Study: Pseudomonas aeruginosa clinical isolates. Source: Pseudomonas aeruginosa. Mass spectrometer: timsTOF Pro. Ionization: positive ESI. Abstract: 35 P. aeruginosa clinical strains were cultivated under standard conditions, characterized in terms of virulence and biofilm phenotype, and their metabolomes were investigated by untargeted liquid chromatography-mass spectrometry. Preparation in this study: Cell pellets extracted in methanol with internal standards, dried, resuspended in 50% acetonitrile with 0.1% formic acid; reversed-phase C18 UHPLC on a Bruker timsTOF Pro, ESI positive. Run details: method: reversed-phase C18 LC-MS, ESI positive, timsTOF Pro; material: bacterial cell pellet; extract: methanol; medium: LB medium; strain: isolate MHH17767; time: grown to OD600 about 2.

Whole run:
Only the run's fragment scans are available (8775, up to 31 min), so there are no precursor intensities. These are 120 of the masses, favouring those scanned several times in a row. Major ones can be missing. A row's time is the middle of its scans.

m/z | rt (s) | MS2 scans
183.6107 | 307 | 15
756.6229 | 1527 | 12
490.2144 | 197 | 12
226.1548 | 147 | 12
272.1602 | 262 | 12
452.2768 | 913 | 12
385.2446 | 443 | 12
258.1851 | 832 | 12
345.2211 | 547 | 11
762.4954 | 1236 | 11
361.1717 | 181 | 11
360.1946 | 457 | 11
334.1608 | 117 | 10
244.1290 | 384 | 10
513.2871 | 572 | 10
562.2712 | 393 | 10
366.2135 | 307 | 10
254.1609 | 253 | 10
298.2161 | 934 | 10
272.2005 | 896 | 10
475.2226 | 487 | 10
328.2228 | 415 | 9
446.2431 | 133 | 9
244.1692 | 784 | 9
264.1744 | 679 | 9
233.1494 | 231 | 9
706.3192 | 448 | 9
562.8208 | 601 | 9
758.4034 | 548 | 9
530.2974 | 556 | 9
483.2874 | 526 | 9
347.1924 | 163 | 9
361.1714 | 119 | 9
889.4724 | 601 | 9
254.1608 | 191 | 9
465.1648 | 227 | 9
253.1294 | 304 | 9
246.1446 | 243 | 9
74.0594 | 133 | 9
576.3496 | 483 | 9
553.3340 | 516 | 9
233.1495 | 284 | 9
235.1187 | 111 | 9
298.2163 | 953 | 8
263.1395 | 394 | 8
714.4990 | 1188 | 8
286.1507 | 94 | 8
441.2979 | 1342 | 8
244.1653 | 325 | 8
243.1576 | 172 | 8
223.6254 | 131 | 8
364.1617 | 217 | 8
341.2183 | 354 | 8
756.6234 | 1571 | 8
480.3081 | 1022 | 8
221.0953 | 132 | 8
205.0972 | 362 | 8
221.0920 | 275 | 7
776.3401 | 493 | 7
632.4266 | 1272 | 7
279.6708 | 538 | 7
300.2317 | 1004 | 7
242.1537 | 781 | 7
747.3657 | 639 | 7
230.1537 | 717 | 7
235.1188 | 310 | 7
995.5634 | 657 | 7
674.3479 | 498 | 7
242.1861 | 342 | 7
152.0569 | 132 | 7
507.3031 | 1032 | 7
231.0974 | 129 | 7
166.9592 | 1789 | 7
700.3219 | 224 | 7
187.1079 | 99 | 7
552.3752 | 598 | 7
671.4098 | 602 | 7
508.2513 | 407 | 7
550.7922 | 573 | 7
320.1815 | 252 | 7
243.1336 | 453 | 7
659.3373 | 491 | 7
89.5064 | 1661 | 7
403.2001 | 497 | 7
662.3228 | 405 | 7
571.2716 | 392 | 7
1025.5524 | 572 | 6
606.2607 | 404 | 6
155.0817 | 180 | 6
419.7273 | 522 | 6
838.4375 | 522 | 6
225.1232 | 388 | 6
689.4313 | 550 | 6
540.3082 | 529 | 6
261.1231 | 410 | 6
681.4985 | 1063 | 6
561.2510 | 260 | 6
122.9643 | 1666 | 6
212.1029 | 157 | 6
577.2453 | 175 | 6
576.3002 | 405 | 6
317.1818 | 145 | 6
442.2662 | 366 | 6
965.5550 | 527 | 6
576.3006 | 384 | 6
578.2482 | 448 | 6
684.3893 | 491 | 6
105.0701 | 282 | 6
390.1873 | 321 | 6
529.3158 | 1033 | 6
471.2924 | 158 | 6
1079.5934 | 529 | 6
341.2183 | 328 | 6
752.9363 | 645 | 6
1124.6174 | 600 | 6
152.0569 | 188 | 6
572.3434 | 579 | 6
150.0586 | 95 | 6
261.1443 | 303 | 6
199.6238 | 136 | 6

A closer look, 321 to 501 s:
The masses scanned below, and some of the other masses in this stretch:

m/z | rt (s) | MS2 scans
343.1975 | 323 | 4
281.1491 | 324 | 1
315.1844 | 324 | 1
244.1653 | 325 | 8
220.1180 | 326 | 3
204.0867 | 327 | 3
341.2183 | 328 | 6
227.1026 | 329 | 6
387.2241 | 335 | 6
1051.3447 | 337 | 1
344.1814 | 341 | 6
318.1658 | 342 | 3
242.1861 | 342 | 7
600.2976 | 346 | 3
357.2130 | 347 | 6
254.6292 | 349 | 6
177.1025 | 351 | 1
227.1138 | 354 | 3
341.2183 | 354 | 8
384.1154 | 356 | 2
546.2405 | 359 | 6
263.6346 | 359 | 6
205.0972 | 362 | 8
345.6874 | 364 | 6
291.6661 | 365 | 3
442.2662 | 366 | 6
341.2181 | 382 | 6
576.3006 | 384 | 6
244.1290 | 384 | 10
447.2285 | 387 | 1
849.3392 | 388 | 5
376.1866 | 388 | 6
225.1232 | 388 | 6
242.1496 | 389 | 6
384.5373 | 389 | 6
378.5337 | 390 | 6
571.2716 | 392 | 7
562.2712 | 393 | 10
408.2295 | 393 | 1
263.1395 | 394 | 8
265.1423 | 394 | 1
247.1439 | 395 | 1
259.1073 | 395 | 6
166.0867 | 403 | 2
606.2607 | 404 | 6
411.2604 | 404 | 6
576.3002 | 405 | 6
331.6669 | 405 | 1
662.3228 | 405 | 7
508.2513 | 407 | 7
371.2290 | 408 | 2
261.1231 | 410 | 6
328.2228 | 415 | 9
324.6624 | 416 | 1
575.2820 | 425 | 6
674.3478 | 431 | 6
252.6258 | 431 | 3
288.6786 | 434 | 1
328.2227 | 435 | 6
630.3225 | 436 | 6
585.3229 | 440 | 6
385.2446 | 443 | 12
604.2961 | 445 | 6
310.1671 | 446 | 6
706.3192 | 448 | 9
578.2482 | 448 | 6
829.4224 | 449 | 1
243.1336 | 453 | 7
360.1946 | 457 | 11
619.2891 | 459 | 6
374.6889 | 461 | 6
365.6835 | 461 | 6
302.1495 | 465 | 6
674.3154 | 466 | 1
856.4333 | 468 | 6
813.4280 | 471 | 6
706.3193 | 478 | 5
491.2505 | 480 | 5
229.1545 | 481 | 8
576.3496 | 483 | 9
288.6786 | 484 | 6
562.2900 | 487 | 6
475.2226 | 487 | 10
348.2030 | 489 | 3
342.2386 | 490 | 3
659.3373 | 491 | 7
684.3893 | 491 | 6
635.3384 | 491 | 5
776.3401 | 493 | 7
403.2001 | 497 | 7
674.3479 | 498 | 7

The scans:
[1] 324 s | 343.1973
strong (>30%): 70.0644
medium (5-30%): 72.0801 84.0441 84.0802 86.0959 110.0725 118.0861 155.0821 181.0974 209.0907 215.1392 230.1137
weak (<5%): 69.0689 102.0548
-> Ion C15H27N4O5+, likely [M+H]+ of C15H26N4O5; structure open.
Annotated peaks:
230.1137 C9H16N3O4+
215.1392 C10H19N2O3+
181.0974 C9H13N2O2+
155.0821 C7H11N2O2+
118.0861 C5H12NO2+
102.0548 C4H8NO2+
86.0959 C5H12N+
84.0802 C5H10N+
84.0441 C4H6NO+
72.0801 C4H10N+
70.0644 C4H8N+

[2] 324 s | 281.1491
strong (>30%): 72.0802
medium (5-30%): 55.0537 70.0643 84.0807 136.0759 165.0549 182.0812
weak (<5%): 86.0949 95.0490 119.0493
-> Level 3: C14H20N2O4 | [M+H]+ | Val-Tyr or isomer | CC(C)C(N)C(=O)NC(Cc1ccc(O)cc1)C(=O)O.
Annotated peaks:
182.0812 C9H12NO3+ (C5H9NO lost)
165.0549 C9H9O3+
136.0759 C8H10NO+
119.0493 C8H7O+
95.0490 C6H7O+
72.0802 C4H10N+
55.0537 C4H7+

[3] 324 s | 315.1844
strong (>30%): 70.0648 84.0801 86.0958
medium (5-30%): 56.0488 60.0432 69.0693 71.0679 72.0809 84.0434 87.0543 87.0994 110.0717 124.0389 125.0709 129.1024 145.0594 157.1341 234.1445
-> Fragments with one fitting formula: 157.1341 C8H17N2O+, 86.0958 C5H12N+, 84.0801 C5H10N+, 72.0809 C4H10N+, 70.0648 C4H8N+, 69.0693 C5H9+, 56.0488 C3H6N+. Commonly read as 86.0958 (leucine or isoleucine immonium), 84.0801 (lysine or pipecolate immonium), 70.0648 (proline immonium), though other structures fit. Candidate ion formulas, none certain: C14H27N4O2S+ 0.19.

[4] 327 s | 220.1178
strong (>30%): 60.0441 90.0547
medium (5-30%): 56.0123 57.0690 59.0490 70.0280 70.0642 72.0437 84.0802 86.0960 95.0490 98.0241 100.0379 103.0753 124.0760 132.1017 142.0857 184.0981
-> Formula C9H17NO5, ion [M+H]+. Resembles pantothenic acid (C(O)C(C)(C)C(O)C(=O)NCCC(=O)O) but not peak for peak; possibly an isomer. (Organooxygen compounds).
Annotated peaks:
184.0981 C9H14NO3+ (2 H2O lost)
142.0857 C7H12NO2+ (C2H6O3 lost)
124.0760 C7H10NO+
103.0753 C5H11O2+
98.0241 C4H4NO2+
95.0490 C6H7O+
90.0547 C3H8NO2+
86.0960 C5H12N+
72.0437 C3H6NO+
70.0280 C3H4NO+
59.0490 C3H7O+
57.0690 C4H9+

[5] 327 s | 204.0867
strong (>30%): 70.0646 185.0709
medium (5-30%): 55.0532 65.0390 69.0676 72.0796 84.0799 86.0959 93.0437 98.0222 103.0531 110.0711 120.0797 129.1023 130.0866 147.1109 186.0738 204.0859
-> Best ion formula, uncertain: C8H14NO5+.

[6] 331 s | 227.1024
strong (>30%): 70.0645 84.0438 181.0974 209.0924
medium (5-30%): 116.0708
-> Composition C10H15N2O4+; not identified further. Class: Carboxylic acids and derivatives.
Annotated peaks:
209.0924 C10H13N2O3+ (H2O lost)
181.0974 C9H13N2O2+ (CH2O2 lost)
116.0708 C5H10NO2+
84.0438 C4H6NO+
70.0645 C4H8N+

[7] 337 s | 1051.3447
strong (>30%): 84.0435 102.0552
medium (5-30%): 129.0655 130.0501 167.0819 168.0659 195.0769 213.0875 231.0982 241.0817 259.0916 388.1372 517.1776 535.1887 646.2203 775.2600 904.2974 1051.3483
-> Fragments with one fitting formula: 168.0659 C8H10NO3+, 130.0501 C5H8NO3+, 129.0655 C5H9N2O2+, 102.0552 C4H8NO2+, 84.0435 C4H6NO+. Commonly read as 84.0435 (glutamate or glutamine fragment), though other structures fit.

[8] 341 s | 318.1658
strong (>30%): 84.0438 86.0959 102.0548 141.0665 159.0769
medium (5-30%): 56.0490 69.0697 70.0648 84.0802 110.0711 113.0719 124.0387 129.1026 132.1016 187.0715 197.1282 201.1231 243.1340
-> Tentatively Gly-Glu-Leu, CC(C)CC(NC(=O)C(CCC(=O)O)NC(=O)CN)C(=O)O or a related isomer (C13H23N3O6, [M+H]+). Class: Carboxylic acids and derivatives.
Annotated peaks:
243.1340 C11H19N2O4+ (C2H5NO2 lost)
201.1231 C9H17N2O3+
197.1282 C10H17N2O2+
187.0715 C7H11N2O4+
159.0769 C6H11N2O3+
141.0665 C6H9N2O2+
132.1016 C6H14NO2+
129.1026 C6H13N2O+
124.0387 C6H6NO2+
113.0719 C5H9N2O+
110.0711 C5H8N3+
102.0548 C4H8NO2+
86.0959 C5H12N+
84.0802 C5H10N+
84.0438 C4H6NO+
70.0648 C4H8N+
69.0697 C5H9+
56.0490 C3H6N+
Possible structures for C13H23N3O6 [M+H]+ (probability):
0.33 Gly-Glu-Leu, CC(C)CC(NC(=O)C(CCC(=O)O)NC(=O)CN)C(=O)O
0.09 Gly-Glu-Ile, CCC(C)C(NC(=O)C(CCC(=O)O)NC(=O)CN)C(=O)O
0.58 other

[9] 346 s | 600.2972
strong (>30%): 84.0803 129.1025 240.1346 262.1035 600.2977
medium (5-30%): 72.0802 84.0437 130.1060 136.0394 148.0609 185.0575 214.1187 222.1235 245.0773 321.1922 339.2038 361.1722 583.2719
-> Ion C25H42N7O10+, likely [M+H]+ of C25H41N7O10; structure open. Class: Peptidomimetics.
Annotated peaks:
600.2977 C25H42N7O10+ precursor
583.2719 C25H39N6O10+ (NH3 lost)
361.1722 C14H25N4O7+
339.2038 C16H27N4O4+
240.1346 C11H18N3O3+
222.1235 C11H16N3O2+
214.1187 C9H16N3O3+
185.0575 C8H5N6+
136.0394 C7H6NO2+
129.1025 C6H13N2O+
84.0803 C5H10N+
84.0437 C4H6NO+
72.0802 C4H10N+
Possible structures for C25H41N7O10 [M+H]+ (probability):
0.18 CC(C)C(NC(=O)C(CCCCN)NC(=O)C1CCC(=O)N1)C(=O)NC(CC(N)=O)C(=O)NC(CCC(=O)O)C(=O)O (in silico)
0.82 other

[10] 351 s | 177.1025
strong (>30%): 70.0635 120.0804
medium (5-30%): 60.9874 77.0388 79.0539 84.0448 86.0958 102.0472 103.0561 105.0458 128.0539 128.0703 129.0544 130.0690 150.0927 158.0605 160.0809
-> Ion C10H13N2O+, likely [M+H]+ of C10H12N2O; structure open.
Annotated peaks:
120.0804 C8H10N+ (C2H3NO lost)
105.0458 C6H5N2+ (C4H8O lost)
84.0448 C4H6NO+ (C6H7N lost)
79.0539 C6H7+ (C4H6N2O lost)
77.0388 C6H5+

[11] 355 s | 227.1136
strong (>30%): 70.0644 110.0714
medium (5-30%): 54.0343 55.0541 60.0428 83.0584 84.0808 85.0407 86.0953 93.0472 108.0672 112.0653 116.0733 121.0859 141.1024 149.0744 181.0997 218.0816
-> Composition C9H15N4O3+; not identified further. May be an in-source fragment.
Annotated peaks:
141.1024 C7H13N2O+ (C2H2N2O2 lost)
121.0859 C5H13O3+
110.0714 C5H8N3+
85.0407 C3H5N2O+
84.0808 C5H10N+
70.0644 C4H8N+
55.0541 C4H7+
54.0343 C3H4N+

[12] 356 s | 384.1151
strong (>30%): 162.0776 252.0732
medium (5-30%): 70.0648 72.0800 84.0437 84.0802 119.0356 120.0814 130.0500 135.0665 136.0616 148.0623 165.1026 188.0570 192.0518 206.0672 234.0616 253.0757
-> Tentative: S-N6-succinyladenosine (C14H17N5O8, [M+H]+), O=C(O)CC(Nc1ncnc2c1ncn2C1OC(CO)C(O)C1O)C(=O)O, or a close isomer.
Annotated peaks:
252.0732 C9H10N5O4+
192.0518 C7H6N5O2+
188.0570 C8H6N5O+
162.0776 C7H8N5+
148.0623 C6H6N5+
136.0616 C5H6N5+
135.0665 C6H7N4+
119.0356 C5H3N4+

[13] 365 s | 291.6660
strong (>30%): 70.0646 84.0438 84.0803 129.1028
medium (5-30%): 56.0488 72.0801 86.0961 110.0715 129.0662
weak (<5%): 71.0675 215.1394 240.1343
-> Fragments with one fitting formula: 86.0961 C5H12N+, 84.0803 C5H10N+, 84.0438 C4H6NO+, 72.0801 C4H10N+, 70.0646 C4H8N+, 56.0488 C3H6N+. Commonly read as 84.0803 (lysine or pipecolate immonium), 84.0438 (glutamate or glutamine fragment), 70.0646 (proline immonium), though other structures fit.

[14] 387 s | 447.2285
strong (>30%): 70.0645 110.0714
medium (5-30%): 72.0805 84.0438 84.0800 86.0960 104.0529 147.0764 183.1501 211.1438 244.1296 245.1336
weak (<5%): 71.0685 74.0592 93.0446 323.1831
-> Best ion formula, uncertain: C19H35N4O6S+.
Annotated peaks:
244.1296 C10H18N3O4+
211.1438 C11H19N2O2+
183.1501 C10H19N2O+
147.0764 C5H11N2O3+
110.0714 C5H8N3+
104.0529 C4H10NS+
93.0446 C5H5N2+
86.0960 C5H12N+
84.0800 C5H10N+
84.0438 C4H6NO+
74.0592 C3H8NO+
72.0805 C4H10N+
70.0645 C4H8N+

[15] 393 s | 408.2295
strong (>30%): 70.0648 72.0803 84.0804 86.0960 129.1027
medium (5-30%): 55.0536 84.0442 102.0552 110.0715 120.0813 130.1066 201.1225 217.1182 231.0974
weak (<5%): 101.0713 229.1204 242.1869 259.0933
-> Fragments with one fitting formula: 129.1027 C6H13N2O+, 120.0813 C8H10N+, 102.0552 C4H8NO2+, 86.0960 C5H12N+, 84.0804 C5H10N+, 84.0442 C4H6NO+, 72.0803 C4H10N+, 70.0648 C4H8N+, 55.0536 C4H7+. Commonly read as 86.0960 (leucine or isoleucine immonium), 84.0804 (lysine or pipecolate immonium), 84.0442 (glutamate or glutamine fragment), though other structures fit.

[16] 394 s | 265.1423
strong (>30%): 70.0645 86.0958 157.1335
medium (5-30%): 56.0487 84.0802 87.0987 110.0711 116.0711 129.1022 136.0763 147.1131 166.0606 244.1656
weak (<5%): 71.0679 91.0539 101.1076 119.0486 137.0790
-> Fragments with one fitting formula: 147.1131 C6H15N2O2+, 116.0711 C5H10NO2+, 110.0711 C5H8N3+, 86.0958 C5H12N+, 84.0802 C5H10N+, 70.0645 C4H8N+, 56.0487 C3H6N+. Commonly read as 86.0958 (leucine or isoleucine immonium), 70.0645 (proline immonium), though other structures fit.

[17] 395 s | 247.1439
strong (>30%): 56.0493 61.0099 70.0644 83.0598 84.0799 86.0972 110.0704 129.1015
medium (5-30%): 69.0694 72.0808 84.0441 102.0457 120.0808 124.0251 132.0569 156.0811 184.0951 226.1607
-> Best ion formula, uncertain: C14H19N2O2+. This scan alone may not settle the call.
Annotated peaks:
156.0811 C11H10N+ (C3H9NO2 lost)
132.0569 C9H8O+•
129.1015 C6H13N2O+
120.0808 C8H10N+
102.0457 C8H6+•
86.0972 C5H12N+
84.0799 C5H10N+
84.0441 C4H6NO+
83.0598 C4H7N2+
72.0808 C4H10N+
70.0644 C4H8N+
69.0694 C5H9+
56.0493 C3H6N+

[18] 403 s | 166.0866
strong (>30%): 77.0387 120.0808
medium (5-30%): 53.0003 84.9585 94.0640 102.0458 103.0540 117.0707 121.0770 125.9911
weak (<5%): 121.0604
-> Tentatively Phenylalanine, NC(Cc1ccccc1)C(=O)O or a related isomer (C9H11NO2, [M+H]+).
Annotated peaks:
120.0808 C8H10N+ (CH2O2 lost)
103.0540 C8H7+ (CH5NO2 lost)
102.0458 C8H6+•
77.0387 C6H5+ (C3H7NO2 lost)
Possible structures for C9H11NO2 [M+H]+ (probability):
0.40 Phenylalanine, NC(Cc1ccccc1)C(=O)O
0.60 other

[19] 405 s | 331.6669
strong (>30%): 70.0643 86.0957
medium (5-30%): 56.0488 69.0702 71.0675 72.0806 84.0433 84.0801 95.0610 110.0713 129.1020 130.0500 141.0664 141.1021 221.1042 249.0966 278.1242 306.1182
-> Fragments with one fitting formula: 130.0500 C5H8NO3+, 95.0610 C5H7N2+, 86.0957 C5H12N+, 84.0801 C5H10N+, 72.0806 C4H10N+, 70.0643 C4H8N+, 69.0702 C5H9+, 56.0488 C3H6N+. Commonly read as 86.0957 (leucine or isoleucine immonium), 84.0801 (lysine or pipecolate immonium), 70.0643 (proline immonium), though other structures fit.

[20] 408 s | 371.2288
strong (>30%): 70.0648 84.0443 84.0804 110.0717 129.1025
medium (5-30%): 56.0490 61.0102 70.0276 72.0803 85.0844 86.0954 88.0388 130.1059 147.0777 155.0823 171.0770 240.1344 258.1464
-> Ion C17H31N4O5+, likely [M+H]+ of C17H30N4O5; structure open.
Annotated peaks:
240.1344 C11H18N3O3+
171.0770 C7H11N2O3+
155.0823 C7H11N2O2+
129.1025 C6H13N2O+
110.0717 C5H8N3+
88.0388 C3H6NO2+
84.0804 C5H10N+
84.0443 C4H6NO+
72.0803 C4H10N+
70.0648 C4H8N+
56.0490 C3H6N+
Possible structures for C17H30N4O5 [M+H]+ (probability):
0.06 CCC(C)C(NC(=O)C(CCCCN)NC(=O)C1CCC(=O)N1)C(=O)O (in silico)
0.04 CC(C)CC(NC(=O)C(CCCCN)NC(=O)C1CCC(=O)N1)C(=O)O (in silico)
0.90 other

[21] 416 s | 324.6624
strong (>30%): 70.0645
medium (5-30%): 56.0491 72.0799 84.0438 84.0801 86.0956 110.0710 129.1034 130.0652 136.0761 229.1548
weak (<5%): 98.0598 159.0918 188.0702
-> Fragments with one fitting formula: 110.0710 C5H8N3+, 86.0956 C5H12N+, 84.0801 C5H10N+, 84.0438 C4H6NO+, 72.0799 C4H10N+, 70.0645 C4H8N+, 56.0491 C3H6N+. Commonly read as 70.0645 (proline immonium), though other structures fit.

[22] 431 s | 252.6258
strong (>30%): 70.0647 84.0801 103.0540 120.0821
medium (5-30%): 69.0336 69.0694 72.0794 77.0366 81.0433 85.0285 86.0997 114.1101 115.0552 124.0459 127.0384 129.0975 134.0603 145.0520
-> No annotation.

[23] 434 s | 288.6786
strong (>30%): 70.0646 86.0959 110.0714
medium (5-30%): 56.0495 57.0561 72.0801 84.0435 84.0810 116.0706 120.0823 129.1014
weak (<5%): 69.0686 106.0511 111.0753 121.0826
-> Fragments with one fitting formula: 86.0959 C5H12N+, 84.0810 C5H10N+, 72.0801 C4H10N+, 70.0646 C4H8N+, 56.0495 C3H6N+. Commonly read as 86.0959 (leucine or isoleucine immonium), 70.0646 (proline immonium), though other structures fit.

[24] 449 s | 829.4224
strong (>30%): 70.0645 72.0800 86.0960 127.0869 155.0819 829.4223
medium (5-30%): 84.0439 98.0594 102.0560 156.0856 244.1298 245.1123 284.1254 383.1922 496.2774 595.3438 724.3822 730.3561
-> Fragments with one fitting formula: 127.0869 C6H11N2O+, 102.0560 C4H8NO2+, 86.0960 C5H12N+, 84.0439 C4H6NO+, 72.0800 C4H10N+, 70.0645 C4H8N+. Commonly read as 86.0960 (leucine or isoleucine immonium), 84.0439 (glutamate or glutamine fragment), 70.0645 (proline immonium), though other structures fit.

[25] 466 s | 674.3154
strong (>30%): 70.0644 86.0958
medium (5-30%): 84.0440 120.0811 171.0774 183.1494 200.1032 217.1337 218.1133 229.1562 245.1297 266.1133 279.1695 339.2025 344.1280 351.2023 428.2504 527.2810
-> Fragments with one fitting formula: 120.0811 C8H10N+, 86.0958 C5H12N+, 84.0440 C4H6NO+, 70.0644 C4H8N+. Commonly read as 120.0811 (phenylalanine immonium), 86.0958 (leucine or isoleucine immonium), 84.0440 (glutamate or glutamine fragment), though other structures fit.

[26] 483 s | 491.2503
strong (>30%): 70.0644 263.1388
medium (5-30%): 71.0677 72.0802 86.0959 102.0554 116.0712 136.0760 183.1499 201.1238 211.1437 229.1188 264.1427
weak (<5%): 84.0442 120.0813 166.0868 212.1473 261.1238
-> Composition C24H35N4O7+; not identified further. Class: Carboxylic acids and derivatives.
Annotated peaks:
263.1388 C14H19N2O3+
261.1238 C14H17N2O3+
229.1188 C10H17N2O4+
211.1437 C11H19N2O2+
201.1238 C9H17N2O3+
183.1499 C10H19N2O+
166.0868 C9H12NO2+
136.0760 C8H10NO+
120.0813 C8H10N+
116.0712 C5H10NO2+
102.0554 C4H8NO2+
86.0959 C5H12N+
84.0442 C4H6NO+
72.0802 C4H10N+
70.0644 C4H8N+

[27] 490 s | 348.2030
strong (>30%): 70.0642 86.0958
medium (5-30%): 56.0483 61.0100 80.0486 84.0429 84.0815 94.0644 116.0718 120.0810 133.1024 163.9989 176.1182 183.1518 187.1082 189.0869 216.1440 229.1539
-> Fragments with one fitting formula: 120.0810 C8H10N+, 94.0644 C6H8N+, 86.0958 C5H12N+, 84.0815 C5H10N+, 80.0486 C5H6N+. Commonly read as 86.0958 (leucine or isoleucine immonium), though other structures fit.

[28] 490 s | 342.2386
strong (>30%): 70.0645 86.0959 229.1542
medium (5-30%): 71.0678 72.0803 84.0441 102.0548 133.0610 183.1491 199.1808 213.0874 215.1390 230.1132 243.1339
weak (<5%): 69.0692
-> Ion C17H32N3O4+, likely [M+H]+ of C17H31N3O4; structure open. Class: Carboxylic acids and derivatives.
Annotated peaks:
243.1339 C11H19N2O4+ (C6H13N lost)
230.1132 C9H16N3O4+
229.1542 C11H21N2O3+
215.1390 C10H19N2O3+
213.0874 C9H13N2O4+
199.1808 C11H23N2O+
183.1491 C10H19N2O+
133.0610 C4H9N2O3+
102.0548 C4H8NO2+
86.0959 C5H12N+
84.0441 C4H6NO+
72.0803 C4H10N+
70.0645 C4H8N+
69.0692 C5H9+
Possible structures for C17H31N3O4 [M+H]+ (probability):
0.06 Pro-Ile-Ile, CCC(C)C(NC(=O)C(NC(=O)C1CCCN1)C(C)CC)C(=O)O
0.05 diprotin A, CCC(C)C(N)C(=O)N1CCCC1C(=O)NC(C(=O)O)C(C)CC
0.89 other

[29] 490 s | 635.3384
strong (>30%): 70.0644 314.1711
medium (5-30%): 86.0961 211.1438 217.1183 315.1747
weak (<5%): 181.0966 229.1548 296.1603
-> Ion C30H47N6O9+, likely [M+H]+ of C30H46N6O9; structure open.
Annotated peaks:
314.1711 C14H24N3O5+
296.1603 C14H22N3O4+
229.1548 C11H21N2O3+
217.1183 C9H17N2O4+
211.1438 C11H19N2O2+
181.0966 C9H13N2O2+
86.0961 C5H12N+
70.0644 C4H8N+
Possible structures for C30H46N6O9 [M+H]+ (probability):
0.12 CC(C)CC(NC(=O)C1CCCN1C(=O)C1CCC(=O)N1)C(=O)N1CCCC1C(=O)N1CCCC1C(=O)NC(C(=O)O)C(C)O (in silico)
0.88 other

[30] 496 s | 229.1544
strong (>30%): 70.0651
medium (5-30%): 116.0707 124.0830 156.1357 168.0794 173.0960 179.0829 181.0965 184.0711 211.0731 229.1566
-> Composition C11H21N2O3+; not identified further. Class: Carboxylic acids and derivatives. May be an in-source fragment.
Annotated peaks:
229.1566 C11H21N2O3+ precursor
181.0965 C9H13N2O2+
116.0707 C5H10NO2+
70.0651 C4H8N+

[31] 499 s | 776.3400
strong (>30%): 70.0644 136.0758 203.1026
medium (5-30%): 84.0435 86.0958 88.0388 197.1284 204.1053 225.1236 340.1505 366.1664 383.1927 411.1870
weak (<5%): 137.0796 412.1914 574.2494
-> Ion C35H50N7O13+, likely [M+H]+ of C35H49N7O13; structure open. Class: Polypeptides.
Annotated peaks:
225.1236 C11H17N2O3+
203.1026 C8H15N2O4+
197.1284 C10H17N2O2+
136.0758 C8H10NO+
88.0388 C3H6NO2+
86.0958 C5H12N+
70.0644 C4H8N+
Possible structures for C35H49N7O13 [M+H]+ (probability):
0.13 CC(C)CC(NC(=O)C1CCC(=O)N1)C(=O)NC(CC(=O)O)C(=O)NC(C)C(=O)NC(Cc1ccc(O)cc1)C(=O)N1CCCC1C(=O)NC(CO)C(=O)O (in silico)
0.05 CCC(C)C(NC(=O)C1CCC(=O)N1)C(=O)NC(CC(=O)O)C(=O)NC(C)C(=O)NC(Cc1ccc(O)cc1)C(=O)N1CCCC1C(=O)NC(CO)C(=O)O (in silico)
0.82 other

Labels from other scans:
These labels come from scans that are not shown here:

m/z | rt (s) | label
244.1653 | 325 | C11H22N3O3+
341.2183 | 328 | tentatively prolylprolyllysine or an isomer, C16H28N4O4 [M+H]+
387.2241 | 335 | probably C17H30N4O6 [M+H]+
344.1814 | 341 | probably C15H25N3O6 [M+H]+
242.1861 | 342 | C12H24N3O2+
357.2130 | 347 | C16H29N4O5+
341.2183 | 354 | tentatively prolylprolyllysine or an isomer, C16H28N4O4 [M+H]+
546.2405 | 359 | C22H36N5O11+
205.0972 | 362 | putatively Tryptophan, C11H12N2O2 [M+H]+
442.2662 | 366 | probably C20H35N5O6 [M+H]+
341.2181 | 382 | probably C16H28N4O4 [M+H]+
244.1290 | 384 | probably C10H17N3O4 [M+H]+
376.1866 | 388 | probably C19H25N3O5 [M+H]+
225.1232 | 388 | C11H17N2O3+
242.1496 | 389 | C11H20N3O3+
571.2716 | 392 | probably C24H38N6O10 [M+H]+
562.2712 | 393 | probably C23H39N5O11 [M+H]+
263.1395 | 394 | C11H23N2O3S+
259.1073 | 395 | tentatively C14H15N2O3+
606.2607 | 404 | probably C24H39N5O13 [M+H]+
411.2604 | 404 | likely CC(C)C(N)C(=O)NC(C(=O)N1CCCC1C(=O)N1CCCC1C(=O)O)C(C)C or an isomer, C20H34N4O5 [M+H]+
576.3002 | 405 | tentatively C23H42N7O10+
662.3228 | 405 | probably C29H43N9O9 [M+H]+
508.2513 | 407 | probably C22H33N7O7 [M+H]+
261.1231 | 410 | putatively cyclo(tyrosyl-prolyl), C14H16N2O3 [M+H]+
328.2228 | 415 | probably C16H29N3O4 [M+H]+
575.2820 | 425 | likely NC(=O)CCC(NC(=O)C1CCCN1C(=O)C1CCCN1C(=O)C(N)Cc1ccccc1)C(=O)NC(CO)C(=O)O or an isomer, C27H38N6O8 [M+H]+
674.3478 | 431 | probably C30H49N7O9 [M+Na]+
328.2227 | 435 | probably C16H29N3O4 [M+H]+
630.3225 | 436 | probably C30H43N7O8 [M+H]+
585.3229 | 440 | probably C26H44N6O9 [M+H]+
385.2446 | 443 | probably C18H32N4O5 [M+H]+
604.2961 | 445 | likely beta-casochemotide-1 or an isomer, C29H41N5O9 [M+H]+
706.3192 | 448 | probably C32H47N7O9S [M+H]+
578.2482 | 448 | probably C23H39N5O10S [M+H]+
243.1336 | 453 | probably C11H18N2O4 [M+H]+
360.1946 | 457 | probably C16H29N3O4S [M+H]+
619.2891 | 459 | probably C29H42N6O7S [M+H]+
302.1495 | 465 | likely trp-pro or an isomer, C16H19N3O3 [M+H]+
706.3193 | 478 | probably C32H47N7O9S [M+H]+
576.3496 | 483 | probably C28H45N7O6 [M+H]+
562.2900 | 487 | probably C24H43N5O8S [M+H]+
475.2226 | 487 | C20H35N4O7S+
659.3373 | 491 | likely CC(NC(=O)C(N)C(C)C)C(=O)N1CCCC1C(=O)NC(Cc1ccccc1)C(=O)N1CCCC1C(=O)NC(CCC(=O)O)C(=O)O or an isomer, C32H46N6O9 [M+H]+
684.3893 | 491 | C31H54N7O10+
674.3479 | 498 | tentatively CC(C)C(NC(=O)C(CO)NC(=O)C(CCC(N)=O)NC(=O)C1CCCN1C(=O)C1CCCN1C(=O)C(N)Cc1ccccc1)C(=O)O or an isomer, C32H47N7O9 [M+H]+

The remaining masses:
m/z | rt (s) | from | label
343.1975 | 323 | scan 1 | probably C15H26N4O5 [M+H]+
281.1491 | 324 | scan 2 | tentatively Val-Tyr or an isomer, C14H20N2O4 [M+H]+
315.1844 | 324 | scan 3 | no label
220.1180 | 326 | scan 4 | tentatively pantothenic acid or an isomer, C9H17NO5 [M+H]+
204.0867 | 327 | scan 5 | tentatively C8H14NO5+
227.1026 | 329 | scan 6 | C10H15N2O4+
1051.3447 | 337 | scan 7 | no label
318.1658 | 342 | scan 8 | tentatively Gly-Glu-Leu or an isomer, C13H23N3O6 [M+H]+
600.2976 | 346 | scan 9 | probably C25H41N7O10 [M+H]+
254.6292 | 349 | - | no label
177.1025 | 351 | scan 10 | probably C10H12N2O [M+H]+
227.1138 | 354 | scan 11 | C9H15N4O3+
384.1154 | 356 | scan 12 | tentatively S-N6-succinyladenosine or an isomer, C14H17N5O8 [M+H]+
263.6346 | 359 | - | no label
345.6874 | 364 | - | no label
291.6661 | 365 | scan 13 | no label
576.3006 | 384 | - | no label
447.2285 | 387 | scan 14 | tentatively C19H35N4O6S+
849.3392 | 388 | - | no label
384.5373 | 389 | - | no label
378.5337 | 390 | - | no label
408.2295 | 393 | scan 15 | no label
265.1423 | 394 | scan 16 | no label
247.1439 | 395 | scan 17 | tentatively C14H19N2O2+
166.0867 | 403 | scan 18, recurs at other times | tentatively Phenylalanine or an isomer, C9H11NO2 [M+H]+ (perhaps background, or a peak's tail)
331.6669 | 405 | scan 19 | no label
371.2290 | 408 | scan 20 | probably C17H30N4O5 [M+H]+
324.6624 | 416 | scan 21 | no label
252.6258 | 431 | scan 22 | no label
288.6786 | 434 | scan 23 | no label
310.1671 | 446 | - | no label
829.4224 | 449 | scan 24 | no label
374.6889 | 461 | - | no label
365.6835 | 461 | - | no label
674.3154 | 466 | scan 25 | no label
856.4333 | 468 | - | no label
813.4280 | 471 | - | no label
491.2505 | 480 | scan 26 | C24H35N4O7+
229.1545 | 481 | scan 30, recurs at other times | C11H21N2O3+ (perhaps background, or a peak's tail)
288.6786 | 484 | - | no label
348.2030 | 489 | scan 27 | no label
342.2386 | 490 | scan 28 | probably C17H31N3O4 [M+H]+
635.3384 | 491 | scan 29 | probably C30H46N6O9 [M+H]+
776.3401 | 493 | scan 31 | probably C35H49N7O13 [M+H]+
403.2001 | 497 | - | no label